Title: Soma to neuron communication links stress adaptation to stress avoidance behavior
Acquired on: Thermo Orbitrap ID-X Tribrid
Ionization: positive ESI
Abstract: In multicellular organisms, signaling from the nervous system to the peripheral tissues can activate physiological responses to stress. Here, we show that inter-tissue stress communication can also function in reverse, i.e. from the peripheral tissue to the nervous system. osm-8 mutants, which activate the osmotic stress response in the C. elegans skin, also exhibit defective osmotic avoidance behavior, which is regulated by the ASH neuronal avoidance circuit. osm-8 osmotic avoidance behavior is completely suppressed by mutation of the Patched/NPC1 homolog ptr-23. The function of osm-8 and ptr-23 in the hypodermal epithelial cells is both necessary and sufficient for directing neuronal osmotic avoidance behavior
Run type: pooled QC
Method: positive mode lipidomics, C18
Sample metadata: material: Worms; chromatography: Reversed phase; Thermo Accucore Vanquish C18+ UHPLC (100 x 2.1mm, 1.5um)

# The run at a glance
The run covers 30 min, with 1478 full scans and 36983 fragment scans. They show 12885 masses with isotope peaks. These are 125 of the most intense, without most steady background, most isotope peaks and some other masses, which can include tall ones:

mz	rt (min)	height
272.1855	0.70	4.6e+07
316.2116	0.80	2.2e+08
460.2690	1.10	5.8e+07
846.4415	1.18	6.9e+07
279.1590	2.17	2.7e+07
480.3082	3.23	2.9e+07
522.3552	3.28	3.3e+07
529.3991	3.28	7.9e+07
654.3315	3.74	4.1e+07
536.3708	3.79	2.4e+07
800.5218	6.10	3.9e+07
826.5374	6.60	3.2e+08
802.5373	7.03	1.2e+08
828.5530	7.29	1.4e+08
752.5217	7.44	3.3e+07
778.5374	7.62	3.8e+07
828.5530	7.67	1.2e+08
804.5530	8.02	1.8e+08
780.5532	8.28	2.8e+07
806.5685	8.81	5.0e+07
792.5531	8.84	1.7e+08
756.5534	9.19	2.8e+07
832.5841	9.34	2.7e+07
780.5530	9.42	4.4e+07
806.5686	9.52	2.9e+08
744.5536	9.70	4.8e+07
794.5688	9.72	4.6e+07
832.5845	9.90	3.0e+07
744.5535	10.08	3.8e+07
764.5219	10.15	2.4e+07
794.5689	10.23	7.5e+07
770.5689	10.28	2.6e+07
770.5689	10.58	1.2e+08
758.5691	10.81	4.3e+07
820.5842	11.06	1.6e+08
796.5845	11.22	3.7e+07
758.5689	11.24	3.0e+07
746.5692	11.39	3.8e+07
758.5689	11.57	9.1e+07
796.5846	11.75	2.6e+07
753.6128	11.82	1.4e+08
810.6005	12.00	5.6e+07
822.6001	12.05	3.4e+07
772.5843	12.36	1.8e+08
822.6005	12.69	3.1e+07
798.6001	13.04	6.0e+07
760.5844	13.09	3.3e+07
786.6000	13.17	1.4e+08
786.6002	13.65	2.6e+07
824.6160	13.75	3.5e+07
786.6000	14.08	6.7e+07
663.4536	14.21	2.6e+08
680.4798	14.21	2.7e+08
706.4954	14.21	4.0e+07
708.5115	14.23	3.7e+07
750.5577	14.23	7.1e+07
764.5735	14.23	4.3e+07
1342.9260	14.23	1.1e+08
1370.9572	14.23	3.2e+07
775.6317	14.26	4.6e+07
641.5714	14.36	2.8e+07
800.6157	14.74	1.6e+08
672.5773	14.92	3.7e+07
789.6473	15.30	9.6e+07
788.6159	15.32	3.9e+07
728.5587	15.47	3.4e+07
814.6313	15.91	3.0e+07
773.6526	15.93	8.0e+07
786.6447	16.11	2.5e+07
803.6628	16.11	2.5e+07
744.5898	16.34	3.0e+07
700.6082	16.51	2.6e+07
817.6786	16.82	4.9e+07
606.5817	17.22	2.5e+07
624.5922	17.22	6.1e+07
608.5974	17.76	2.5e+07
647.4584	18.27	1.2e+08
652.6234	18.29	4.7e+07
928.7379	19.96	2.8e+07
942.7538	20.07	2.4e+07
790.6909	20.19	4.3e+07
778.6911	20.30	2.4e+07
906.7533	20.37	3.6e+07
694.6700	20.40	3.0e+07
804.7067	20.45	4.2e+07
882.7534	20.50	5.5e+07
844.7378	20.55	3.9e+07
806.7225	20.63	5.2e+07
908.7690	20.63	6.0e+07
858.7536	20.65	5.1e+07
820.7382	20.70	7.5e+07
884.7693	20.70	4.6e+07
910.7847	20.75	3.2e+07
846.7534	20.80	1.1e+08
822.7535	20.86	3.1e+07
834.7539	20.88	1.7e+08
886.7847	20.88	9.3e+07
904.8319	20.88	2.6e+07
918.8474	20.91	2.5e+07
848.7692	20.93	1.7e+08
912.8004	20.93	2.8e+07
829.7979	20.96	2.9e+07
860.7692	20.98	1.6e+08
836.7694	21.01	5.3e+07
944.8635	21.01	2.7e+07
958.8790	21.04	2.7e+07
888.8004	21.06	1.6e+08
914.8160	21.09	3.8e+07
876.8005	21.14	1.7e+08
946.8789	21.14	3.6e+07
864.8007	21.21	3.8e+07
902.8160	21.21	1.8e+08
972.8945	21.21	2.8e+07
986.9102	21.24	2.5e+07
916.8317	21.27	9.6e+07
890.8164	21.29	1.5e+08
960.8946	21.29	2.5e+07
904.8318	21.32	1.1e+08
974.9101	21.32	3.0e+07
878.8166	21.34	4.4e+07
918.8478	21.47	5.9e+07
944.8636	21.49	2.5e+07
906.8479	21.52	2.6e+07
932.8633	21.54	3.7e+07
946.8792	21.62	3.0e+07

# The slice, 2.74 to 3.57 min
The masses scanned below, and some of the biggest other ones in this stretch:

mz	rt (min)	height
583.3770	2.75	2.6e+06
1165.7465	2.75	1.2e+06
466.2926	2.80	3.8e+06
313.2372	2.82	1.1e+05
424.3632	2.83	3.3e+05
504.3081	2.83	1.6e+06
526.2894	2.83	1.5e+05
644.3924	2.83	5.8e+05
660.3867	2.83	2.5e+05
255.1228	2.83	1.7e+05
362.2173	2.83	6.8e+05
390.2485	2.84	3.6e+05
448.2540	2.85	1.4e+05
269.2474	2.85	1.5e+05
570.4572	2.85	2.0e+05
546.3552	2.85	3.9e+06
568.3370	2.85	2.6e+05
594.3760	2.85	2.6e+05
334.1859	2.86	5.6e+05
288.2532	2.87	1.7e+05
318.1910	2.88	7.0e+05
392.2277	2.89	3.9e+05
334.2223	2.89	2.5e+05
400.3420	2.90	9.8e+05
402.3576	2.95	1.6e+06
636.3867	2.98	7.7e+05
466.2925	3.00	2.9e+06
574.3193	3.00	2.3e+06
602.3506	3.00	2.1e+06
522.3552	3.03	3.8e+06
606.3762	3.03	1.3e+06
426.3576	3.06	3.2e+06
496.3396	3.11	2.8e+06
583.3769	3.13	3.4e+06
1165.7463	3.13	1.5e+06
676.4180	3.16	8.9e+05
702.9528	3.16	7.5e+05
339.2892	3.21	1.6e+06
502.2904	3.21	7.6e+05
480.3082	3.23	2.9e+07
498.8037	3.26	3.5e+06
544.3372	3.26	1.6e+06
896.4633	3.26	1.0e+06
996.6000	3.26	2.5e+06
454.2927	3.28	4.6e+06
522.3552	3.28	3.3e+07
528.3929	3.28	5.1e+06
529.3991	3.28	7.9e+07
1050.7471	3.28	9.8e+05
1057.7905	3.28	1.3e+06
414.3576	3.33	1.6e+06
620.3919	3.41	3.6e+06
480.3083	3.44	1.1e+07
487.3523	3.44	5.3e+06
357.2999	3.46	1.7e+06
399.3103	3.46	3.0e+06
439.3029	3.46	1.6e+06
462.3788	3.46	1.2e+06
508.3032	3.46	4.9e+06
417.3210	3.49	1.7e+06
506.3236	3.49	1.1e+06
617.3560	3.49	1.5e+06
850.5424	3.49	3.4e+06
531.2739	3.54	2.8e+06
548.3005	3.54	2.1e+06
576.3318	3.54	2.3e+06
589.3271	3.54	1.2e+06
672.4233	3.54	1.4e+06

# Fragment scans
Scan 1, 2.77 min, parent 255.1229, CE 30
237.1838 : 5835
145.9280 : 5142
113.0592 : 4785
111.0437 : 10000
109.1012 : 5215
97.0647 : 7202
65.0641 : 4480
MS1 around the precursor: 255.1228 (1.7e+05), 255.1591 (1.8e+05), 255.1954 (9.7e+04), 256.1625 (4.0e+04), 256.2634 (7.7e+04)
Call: Best ion formula, uncertain: C13H19O5+. A better scan would help confirm this. (p = 0.83) The spectrum may be mixed.
Peak assignments:
- 97.0647 C6H9O+
- 109.1012 C8H13+
- 111.0437 C6H7O2+
- 113.0592 C6H9O2+

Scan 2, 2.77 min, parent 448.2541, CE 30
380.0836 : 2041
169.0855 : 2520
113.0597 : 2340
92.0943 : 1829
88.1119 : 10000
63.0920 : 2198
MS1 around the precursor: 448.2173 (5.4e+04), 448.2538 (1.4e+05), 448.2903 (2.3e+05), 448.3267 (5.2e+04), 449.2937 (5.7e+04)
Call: Low-mass fragments fit 113.0597 C6H9O2+, 88.1119 C5H14N+. No confident formula. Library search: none. The spectrum may be mixed.

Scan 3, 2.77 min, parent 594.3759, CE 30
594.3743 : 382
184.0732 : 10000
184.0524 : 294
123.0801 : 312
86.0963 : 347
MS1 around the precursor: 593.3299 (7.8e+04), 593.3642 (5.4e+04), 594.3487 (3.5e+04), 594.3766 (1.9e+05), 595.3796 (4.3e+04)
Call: Tentatively the lipid PC 21:1;O (C29H56NO9P, [M+H]+). (p = 0.65).
Peak assignments:
- 184.0732 C5H15NO4P+
- 594.3743 C29H57NO9P+ (precursor)

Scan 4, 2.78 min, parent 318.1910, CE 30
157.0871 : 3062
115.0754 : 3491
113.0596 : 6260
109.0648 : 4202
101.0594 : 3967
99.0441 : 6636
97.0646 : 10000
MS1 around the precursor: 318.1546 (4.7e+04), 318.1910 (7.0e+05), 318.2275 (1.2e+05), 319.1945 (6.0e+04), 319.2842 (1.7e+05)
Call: C15H28NO6+; most likely C15H24O6 as [M+NH4]+. No structure assigned. (p = 0.90).
Peak assignments:
- 97.0646 C6H9O+
- 99.0441 C5H7O2+
- 101.0594 C5H9O2+
- 109.0648 C7H9O+
- 113.0596 C6H9O2+
- 115.0754 C6H11O2+

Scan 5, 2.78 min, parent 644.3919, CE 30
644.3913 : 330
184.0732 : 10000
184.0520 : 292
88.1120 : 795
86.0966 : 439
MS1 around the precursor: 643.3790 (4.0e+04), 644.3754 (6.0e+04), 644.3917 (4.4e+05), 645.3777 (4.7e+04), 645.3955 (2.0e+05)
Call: Tentatively the lipid PS 27:2 (C33H60NO10P, [M+H-H2O]+). This ion alone may not settle the call. (p = 0.50).
Peak assignments:
- 86.0966 C5H12N+
- 88.1120 C5H14N+
- 184.0732 C5H15NO4P+
- 644.3913 C33H59NO9P+ (precursor)

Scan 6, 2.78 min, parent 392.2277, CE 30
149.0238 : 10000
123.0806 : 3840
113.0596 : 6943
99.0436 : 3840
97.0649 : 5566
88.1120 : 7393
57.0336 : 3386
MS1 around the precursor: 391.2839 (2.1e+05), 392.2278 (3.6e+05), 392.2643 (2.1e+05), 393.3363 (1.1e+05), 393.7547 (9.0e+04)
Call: Best ion formula, uncertain: C18H34NO8+. (p = 0.69).
Peak assignments:
- 57.0336 C3H5O+
- 97.0649 C6H9O+
- 99.0436 C5H7O2+
- 113.0596 C6H9O2+
- 123.0806 C8H11O+
- 149.0238 C8H5O3+

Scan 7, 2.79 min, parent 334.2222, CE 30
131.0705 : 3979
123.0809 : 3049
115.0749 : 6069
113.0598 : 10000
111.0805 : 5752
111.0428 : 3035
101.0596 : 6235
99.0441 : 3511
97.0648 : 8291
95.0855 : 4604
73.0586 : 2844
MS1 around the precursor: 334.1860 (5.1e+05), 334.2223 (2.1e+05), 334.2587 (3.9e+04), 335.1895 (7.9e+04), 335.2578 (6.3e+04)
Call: C16H32NO6+; most likely C16H28O6 as [M+NH4]+. No structure assigned. (p = 0.75) The spectrum may be mixed.
Peak assignments:
- 95.0855 C7H11+
- 97.0648 C6H9O+
- 99.0441 C5H7O2+
- 101.0596 C5H9O2+
- 111.0428 C6H7O2+
- 111.0805 C7H11O+
- 113.0598 C6H9O2+
- 115.0749 C6H11O2+
- 123.0809 C8H11O+
- 131.0705 C6H11O3+

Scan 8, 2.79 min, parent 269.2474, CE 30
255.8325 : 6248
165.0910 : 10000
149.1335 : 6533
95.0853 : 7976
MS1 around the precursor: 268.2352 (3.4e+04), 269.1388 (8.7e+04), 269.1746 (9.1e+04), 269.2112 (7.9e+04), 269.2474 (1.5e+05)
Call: Ion formula C17H33O2+; adduct and structure open. A better scan would help confirm this. Some main peaks are unassigned, so the spectrum may be mixed. The spectrum may be mixed.

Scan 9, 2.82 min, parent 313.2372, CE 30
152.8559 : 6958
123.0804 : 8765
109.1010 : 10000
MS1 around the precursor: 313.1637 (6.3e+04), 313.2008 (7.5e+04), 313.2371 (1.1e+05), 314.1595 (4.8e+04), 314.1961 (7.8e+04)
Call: Ion formula C18H33O4+; adduct and structure open. (p = 0.94).
Peak assignments:
- 109.1010 C8H13+
- 123.0804 C8H11O+

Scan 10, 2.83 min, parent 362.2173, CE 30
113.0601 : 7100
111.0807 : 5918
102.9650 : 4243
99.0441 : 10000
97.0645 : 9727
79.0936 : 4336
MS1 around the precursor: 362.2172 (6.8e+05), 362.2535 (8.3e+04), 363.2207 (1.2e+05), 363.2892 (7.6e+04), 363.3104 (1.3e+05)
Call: Ion formula C17H32NO7+; adduct and structure open. (p = 0.97).
Peak assignments:
- 97.0645 C6H9O+
- 99.0441 C5H7O2+
- 111.0807 C7H11O+
- 113.0601 C6H9O2+
Candidates for C17H28O7 [M+NH4]+, with the chance of each:
- [6-oxo-6-(2-prop-2-enoyloxyethoxy)hexyl] 6-hydroxyhexanoate, C=CC(=O)OCCOC(=O)CCCCCOC(=O)CCCCCO: 0.11
- C=CC(=O)OCCCOC(C1COC(C)(C)O1)C1COC(C)(C)O1: 0.04
- something else: 0.85

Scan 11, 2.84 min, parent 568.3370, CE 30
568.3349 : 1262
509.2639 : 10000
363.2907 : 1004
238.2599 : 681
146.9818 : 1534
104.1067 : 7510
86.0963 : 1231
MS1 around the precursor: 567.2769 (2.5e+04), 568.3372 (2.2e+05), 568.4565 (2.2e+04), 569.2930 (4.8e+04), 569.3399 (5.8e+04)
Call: C28H52NNaO7P+; most likely C28H52NO7P as [M+Na]+. No structure assigned. (p = 0.94). Likely class: Glycerophospholipids.
Peak assignments:
- 86.0963 C5H12N+
- 104.1067 C5H14NO+
- 146.9818 C2H5NaO4P+
- 363.2907 C26H37N+•
- 509.2639 C25H43NaO7P+ (loss of C3H9N)
- 568.3349 C28H52NNaO7P+ (precursor)

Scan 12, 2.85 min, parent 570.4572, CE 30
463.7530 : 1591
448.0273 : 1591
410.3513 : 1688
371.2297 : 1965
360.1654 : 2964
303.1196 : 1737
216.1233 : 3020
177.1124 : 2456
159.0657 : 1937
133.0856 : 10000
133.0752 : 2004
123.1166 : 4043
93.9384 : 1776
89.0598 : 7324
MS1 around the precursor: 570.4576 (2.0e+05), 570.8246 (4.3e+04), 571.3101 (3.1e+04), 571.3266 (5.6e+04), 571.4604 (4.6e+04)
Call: Ion formula C29H64NO9+; adduct and structure open. (p = 0.95). Likely class: Organooxygen compounds. A better scan would help confirm this.
Peak assignments:
- 89.0598 C4H9O2+
- 123.1166 C9H15+
- 133.0856 C6H13O3+
- 159.0657 C7H11O4+
- 177.1124 C8H17O4+
- 216.1233 C10H18NO4+

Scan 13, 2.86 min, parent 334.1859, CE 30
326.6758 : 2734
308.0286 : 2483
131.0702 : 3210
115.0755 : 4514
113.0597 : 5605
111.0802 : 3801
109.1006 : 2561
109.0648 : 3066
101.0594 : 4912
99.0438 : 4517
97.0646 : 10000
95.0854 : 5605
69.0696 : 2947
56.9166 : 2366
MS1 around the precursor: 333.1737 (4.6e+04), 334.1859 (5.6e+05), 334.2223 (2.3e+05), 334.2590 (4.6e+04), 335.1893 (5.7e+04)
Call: Ion formula C15H28NO7+; adduct and structure open. (p = 0.97).
Peak assignments:
- 69.0696 C5H9+
- 95.0854 C7H11+
- 97.0646 C6H9O+
- 99.0438 C5H7O2+
- 101.0594 C5H9O2+
- 109.0648 C7H9O+
- 109.1006 C8H13+
- 111.0802 C7H11O+
- 113.0597 C6H9O2+
- 115.0755 C6H11O2+
- 131.0702 C6H11O3+

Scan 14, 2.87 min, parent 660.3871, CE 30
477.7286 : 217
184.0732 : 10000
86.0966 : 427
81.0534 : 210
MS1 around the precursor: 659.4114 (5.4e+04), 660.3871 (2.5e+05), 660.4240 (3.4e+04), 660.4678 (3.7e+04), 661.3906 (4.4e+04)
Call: Best ion formula, uncertain: C33H59NO10P+.
Peak assignments:
- 86.0966 C5H12N+
- 184.0732 C5H15NO4P+

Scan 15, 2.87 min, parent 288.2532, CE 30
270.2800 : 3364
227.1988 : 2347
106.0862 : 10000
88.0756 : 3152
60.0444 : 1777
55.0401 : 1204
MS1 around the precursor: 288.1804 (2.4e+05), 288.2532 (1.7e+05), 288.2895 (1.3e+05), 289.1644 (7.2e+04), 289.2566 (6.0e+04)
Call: Lauryl diethanolamide, CCCCCCCCCCCC(=O)N(CCO)CCO or a close isomer (C16H33NO3, [M+H]+). (p = 0.95). Likely class: Fatty Acyls.
Peak assignments:
- 60.0444 C2H6NO+
- 88.0756 C4H10NO+
- 106.0862 C4H12NO2+
Candidates for C16H33NO3 [M+H]+, with the chance of each:
- Lauryl diethanolamide, CCCCCCCCCCCC(=O)N(CCO)CCO: 0.15
- something else: 0.85

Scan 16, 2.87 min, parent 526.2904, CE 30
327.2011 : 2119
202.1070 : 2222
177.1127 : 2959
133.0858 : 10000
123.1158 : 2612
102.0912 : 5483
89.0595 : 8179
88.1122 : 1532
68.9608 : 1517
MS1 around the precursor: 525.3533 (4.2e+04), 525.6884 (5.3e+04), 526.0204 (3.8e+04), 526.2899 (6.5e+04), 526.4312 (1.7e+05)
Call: Likely the lipid LPE 20:3 (C25H46NO7P, [M+Na]+). This ion alone may not settle the call. (p = 0.88) The spectrum may be mixed.
Peak assignments:
- 88.1122 C5H14N+
- 102.0912 C5H12NO+
- 123.1158 C9H15+
- 202.1070 C9H16NO4+

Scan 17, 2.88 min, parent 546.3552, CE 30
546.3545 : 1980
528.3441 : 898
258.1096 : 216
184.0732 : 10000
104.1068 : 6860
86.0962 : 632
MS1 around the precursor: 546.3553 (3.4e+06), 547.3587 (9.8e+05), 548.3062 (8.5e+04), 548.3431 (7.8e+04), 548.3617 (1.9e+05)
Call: Comes out with scan 11, and together they fit one molecule, C28H52NO7P, as [M+Na]+ there and [M+H]+ here. Lipid: LPC 20:3 (C28H52NO7P, [M+H]+).
Peak assignments:
- 86.0962 C5H12N+
- 104.1068 C5H14NO+
- 184.0732 C5H15NO4P+
- 528.3441 C28H51NO6P+ (loss of H2O)
- 546.3545 C28H53NO7P+ (precursor)

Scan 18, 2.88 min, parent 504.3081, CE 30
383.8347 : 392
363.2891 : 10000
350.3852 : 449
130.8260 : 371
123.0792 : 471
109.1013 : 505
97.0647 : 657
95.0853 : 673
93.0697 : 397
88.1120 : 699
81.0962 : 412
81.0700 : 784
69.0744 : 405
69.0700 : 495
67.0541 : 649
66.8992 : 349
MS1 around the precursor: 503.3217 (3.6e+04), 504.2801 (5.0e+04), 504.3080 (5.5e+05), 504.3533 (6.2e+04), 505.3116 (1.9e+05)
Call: Comes out with scan 16, and the two masses fit one molecule, C25H46NO7P, as [M+Na]+ there and [M+H]+ here. Level 3: LPE 20:3 | C25H46NO7P | [M+H]+.
Peak assignments:
- 67.0541 C5H7+
- 69.0700 C5H9+
- 81.0700 C6H9+
- 88.1120 C5H14N+
- 95.0853 C7H11+
- 97.0647 C6H9O+
- 109.1013 C8H13+
- 123.0792 C8H11O+
- 363.2891 C23H39O3+

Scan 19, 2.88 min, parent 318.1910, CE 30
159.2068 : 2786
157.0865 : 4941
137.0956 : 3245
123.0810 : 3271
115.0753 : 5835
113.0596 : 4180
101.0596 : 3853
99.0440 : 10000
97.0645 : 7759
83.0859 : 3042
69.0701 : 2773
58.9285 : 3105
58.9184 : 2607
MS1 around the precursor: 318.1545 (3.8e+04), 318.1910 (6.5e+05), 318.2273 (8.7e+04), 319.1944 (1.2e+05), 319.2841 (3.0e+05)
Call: Best ion formula, uncertain: C15H28NO6+. (p = 0.87).
Peak assignments:
- 69.0701 C5H9+
- 83.0859 C6H11+
- 97.0645 C6H9O+
- 99.0440 C5H7O2+
- 101.0596 C5H9O2+
- 113.0596 C6H9O2+
- 115.0753 C6H11O2+
- 123.0810 C8H11O+
- 137.0956 C9H13O+
- 157.0865 C8H13O3+

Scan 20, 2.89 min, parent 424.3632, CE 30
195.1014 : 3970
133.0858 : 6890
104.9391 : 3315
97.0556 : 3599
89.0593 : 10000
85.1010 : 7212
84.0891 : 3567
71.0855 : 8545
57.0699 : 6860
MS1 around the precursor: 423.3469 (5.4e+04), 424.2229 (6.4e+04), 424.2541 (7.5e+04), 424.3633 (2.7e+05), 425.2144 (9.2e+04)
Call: [M+NH4]+ of C22H46O6; probably Laureth-5, CCCCCCCCCCCCOCCOCCOCCOCCOCCO or a near isomer. (p = 0.70) The spectrum may be mixed.
Peak assignments:
- 57.0699 C4H9+
- 71.0855 C5H11+
- 85.1010 C6H13+

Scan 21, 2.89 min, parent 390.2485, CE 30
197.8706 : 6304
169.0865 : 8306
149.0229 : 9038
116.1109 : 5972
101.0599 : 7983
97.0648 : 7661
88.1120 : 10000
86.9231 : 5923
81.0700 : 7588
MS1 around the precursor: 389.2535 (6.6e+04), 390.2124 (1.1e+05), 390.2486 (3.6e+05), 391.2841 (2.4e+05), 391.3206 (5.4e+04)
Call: Best ion formula, uncertain: C19H36NO7+. A better scan would help confirm this. (p = 0.82).
Peak assignments:
- 81.0700 C6H9+
- 88.1120 C5H14N+
- 97.0648 C6H9O+
- 101.0599 C5H9O2+
- 149.0229 C8H5O3+
- 169.0865 C9H13O3+

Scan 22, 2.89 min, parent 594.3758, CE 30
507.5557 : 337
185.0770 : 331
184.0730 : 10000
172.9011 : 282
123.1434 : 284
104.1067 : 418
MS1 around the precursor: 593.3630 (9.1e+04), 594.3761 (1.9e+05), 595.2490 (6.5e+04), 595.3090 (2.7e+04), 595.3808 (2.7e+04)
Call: Tentatively the lipid PC 21:1;O (C29H56NO9P, [M+H]+). (p = 0.54).
Peak assignments:
- 104.1067 C5H14NO+
- 184.0730 C5H15NO4P+

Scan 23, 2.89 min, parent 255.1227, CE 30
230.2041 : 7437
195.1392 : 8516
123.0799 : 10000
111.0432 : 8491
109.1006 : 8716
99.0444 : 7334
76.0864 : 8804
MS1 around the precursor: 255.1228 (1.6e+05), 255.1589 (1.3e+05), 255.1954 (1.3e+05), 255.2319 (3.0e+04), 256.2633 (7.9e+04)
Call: Ion formula C13H19O5+; adduct and structure open. A better scan would help confirm this. (p = 0.91) The spectrum may be mixed.
Peak assignments:
- 99.0444 C5H7O2+
- 109.1006 C8H13+
- 111.0432 C6H7O2+
- 123.0799 C8H11O+

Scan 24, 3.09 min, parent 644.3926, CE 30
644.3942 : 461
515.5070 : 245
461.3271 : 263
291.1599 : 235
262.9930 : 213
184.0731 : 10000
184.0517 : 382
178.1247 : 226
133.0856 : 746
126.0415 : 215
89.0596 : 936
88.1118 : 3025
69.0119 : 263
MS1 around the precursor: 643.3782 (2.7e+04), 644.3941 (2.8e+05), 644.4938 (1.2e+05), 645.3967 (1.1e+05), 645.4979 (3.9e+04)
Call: Low-mass fragments fit 133.0856 C6H13O3+, 89.0596 C4H9O2+, 88.1118 C5H14N+. No confident formula. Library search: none.

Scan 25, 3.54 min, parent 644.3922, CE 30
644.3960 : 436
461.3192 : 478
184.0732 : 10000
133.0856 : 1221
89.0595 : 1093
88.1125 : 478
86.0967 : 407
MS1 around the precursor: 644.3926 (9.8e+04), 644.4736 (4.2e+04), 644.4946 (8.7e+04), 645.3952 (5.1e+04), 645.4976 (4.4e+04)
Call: Best ion formula, uncertain: C33H59NO9P+. This ion alone may not settle the call. (p = 0.86) The spectrum may be mixed.
Peak assignments:
- 86.0967 C5H12N+
- 88.1125 C5H14N+
- 184.0732 C5H15NO4P+
- 644.3960 C33H59NO9P+ (precursor)

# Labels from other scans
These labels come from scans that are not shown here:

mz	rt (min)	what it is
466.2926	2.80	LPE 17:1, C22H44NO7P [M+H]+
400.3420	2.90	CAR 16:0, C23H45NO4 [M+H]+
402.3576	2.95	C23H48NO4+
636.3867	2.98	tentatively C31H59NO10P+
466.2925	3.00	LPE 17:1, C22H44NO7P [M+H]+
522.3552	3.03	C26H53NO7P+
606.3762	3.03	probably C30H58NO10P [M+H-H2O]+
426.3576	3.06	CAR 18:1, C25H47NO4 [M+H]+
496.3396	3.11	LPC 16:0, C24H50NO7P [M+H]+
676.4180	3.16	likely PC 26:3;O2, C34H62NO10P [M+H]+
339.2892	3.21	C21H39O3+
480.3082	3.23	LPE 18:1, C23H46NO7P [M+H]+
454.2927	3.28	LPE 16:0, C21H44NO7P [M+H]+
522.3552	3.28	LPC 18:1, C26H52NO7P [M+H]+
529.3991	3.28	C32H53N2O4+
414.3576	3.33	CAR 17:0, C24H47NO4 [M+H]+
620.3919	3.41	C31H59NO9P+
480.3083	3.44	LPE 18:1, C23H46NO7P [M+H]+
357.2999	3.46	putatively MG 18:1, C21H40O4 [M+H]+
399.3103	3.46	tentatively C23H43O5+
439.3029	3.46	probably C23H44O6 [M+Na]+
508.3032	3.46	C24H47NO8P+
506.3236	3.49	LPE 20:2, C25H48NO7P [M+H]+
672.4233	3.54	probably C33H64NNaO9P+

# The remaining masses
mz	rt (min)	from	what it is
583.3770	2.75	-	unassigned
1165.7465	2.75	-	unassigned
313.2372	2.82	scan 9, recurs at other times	C18H33O4+ (perhaps background, or a peak's tail)
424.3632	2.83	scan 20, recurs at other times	likely Laureth-5 or an isomer, C22H46O6 [M+NH4]+ (the spectrum may be mixed), usually a lab contaminant (perhaps background, or a peak's tail)
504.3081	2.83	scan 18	LPE 20:3, C25H46NO7P [M+H]+
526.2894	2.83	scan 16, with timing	probably [M+Na]+ of the molecule that gives 504.3081 (LPE 20:3)
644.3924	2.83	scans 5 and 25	tentatively PS 27:2, C33H60NO10P [M+H-H2O]+
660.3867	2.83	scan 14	tentatively C33H59NO10P+
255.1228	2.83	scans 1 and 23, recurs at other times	tentatively C13H19O5+ (the spectrum may be mixed) (perhaps background, or a peak's tail)
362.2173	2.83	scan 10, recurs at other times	C17H32NO7+ (perhaps background, or a peak's tail)
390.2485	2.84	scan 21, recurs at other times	tentatively C19H36NO7+ (perhaps background, or a peak's tail)
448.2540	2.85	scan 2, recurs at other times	unassigned (perhaps background, or a peak's tail)
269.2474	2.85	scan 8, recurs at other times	probably C17H33O2+ (the spectrum may be mixed) (perhaps background, or a peak's tail)
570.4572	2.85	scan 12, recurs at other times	probably C29H64NO9+ (perhaps background, or a peak's tail)
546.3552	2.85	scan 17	LPC 20:3, C28H52NO7P [M+H]+
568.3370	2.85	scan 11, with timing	probably [M+Na]+ of the molecule that gives 546.3552 (LPC 20:3)
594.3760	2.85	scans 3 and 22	tentatively PC 21:1;O, C29H56NO9P [M+H]+
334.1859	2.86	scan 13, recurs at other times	C15H28NO7+ (perhaps background, or a peak's tail)
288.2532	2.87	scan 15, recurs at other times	Lauryl diethanolamide or an isomer, C16H33NO3 [M+H]+, usually a lab contaminant (perhaps background, or a peak's tail)
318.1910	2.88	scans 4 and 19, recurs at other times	probably C15H24O6 [M+NH4]+ (perhaps background, or a peak's tail)
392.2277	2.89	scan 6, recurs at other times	tentatively C18H34NO8+ (perhaps background, or a peak's tail)
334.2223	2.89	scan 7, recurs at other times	probably C16H28O6 [M+NH4]+ (the spectrum may be mixed) (perhaps background, or a peak's tail)
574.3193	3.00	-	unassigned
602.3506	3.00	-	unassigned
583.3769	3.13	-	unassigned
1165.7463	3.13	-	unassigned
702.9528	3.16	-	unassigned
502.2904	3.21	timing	probably [M+Na]+ of the molecule that gives 480.3082 (LPE 18:1)
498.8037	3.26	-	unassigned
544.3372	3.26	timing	probably [M+Na]+ of the molecule that gives 522.3552 (LPC 18:1)
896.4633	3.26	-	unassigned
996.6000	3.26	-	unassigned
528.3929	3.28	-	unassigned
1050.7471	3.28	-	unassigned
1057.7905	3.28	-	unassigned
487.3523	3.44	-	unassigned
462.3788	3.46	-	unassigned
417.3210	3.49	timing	probably [M+H]+ of the molecule that gives 439.3029 (C23H44O6)
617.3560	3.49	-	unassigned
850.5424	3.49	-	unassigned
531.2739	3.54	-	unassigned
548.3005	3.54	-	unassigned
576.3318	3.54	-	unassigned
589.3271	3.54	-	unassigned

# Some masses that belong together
- At 2.83 min, 2 masses probably come from one molecule, LPE 20:3 (C25H46NO7P): 504.3081 [M+H]+ and 526.2894 [M+Na]+.
- At 2.85 min, 2 masses probably come from one molecule, LPC 20:3 (C28H52NO7P): 546.3552 [M+H]+ and 568.3370 [M+Na]+.
- At 3.23 min, 2 masses probably come from one molecule, LPE 18:1 (C23H46NO7P): 480.3082 [M+H]+ and 502.2904 [M+Na]+.
- At 3.28 min, 2 masses probably come from one molecule, LPC 18:1 (C26H52NO7P): 522.3552 [M+H]+ and 544.3372 [M+Na]+.
- At 3.46 min, 2 masses probably come from one molecule, C23H44O6: 439.3029 [M+Na]+ and 417.3210 [M+H]+.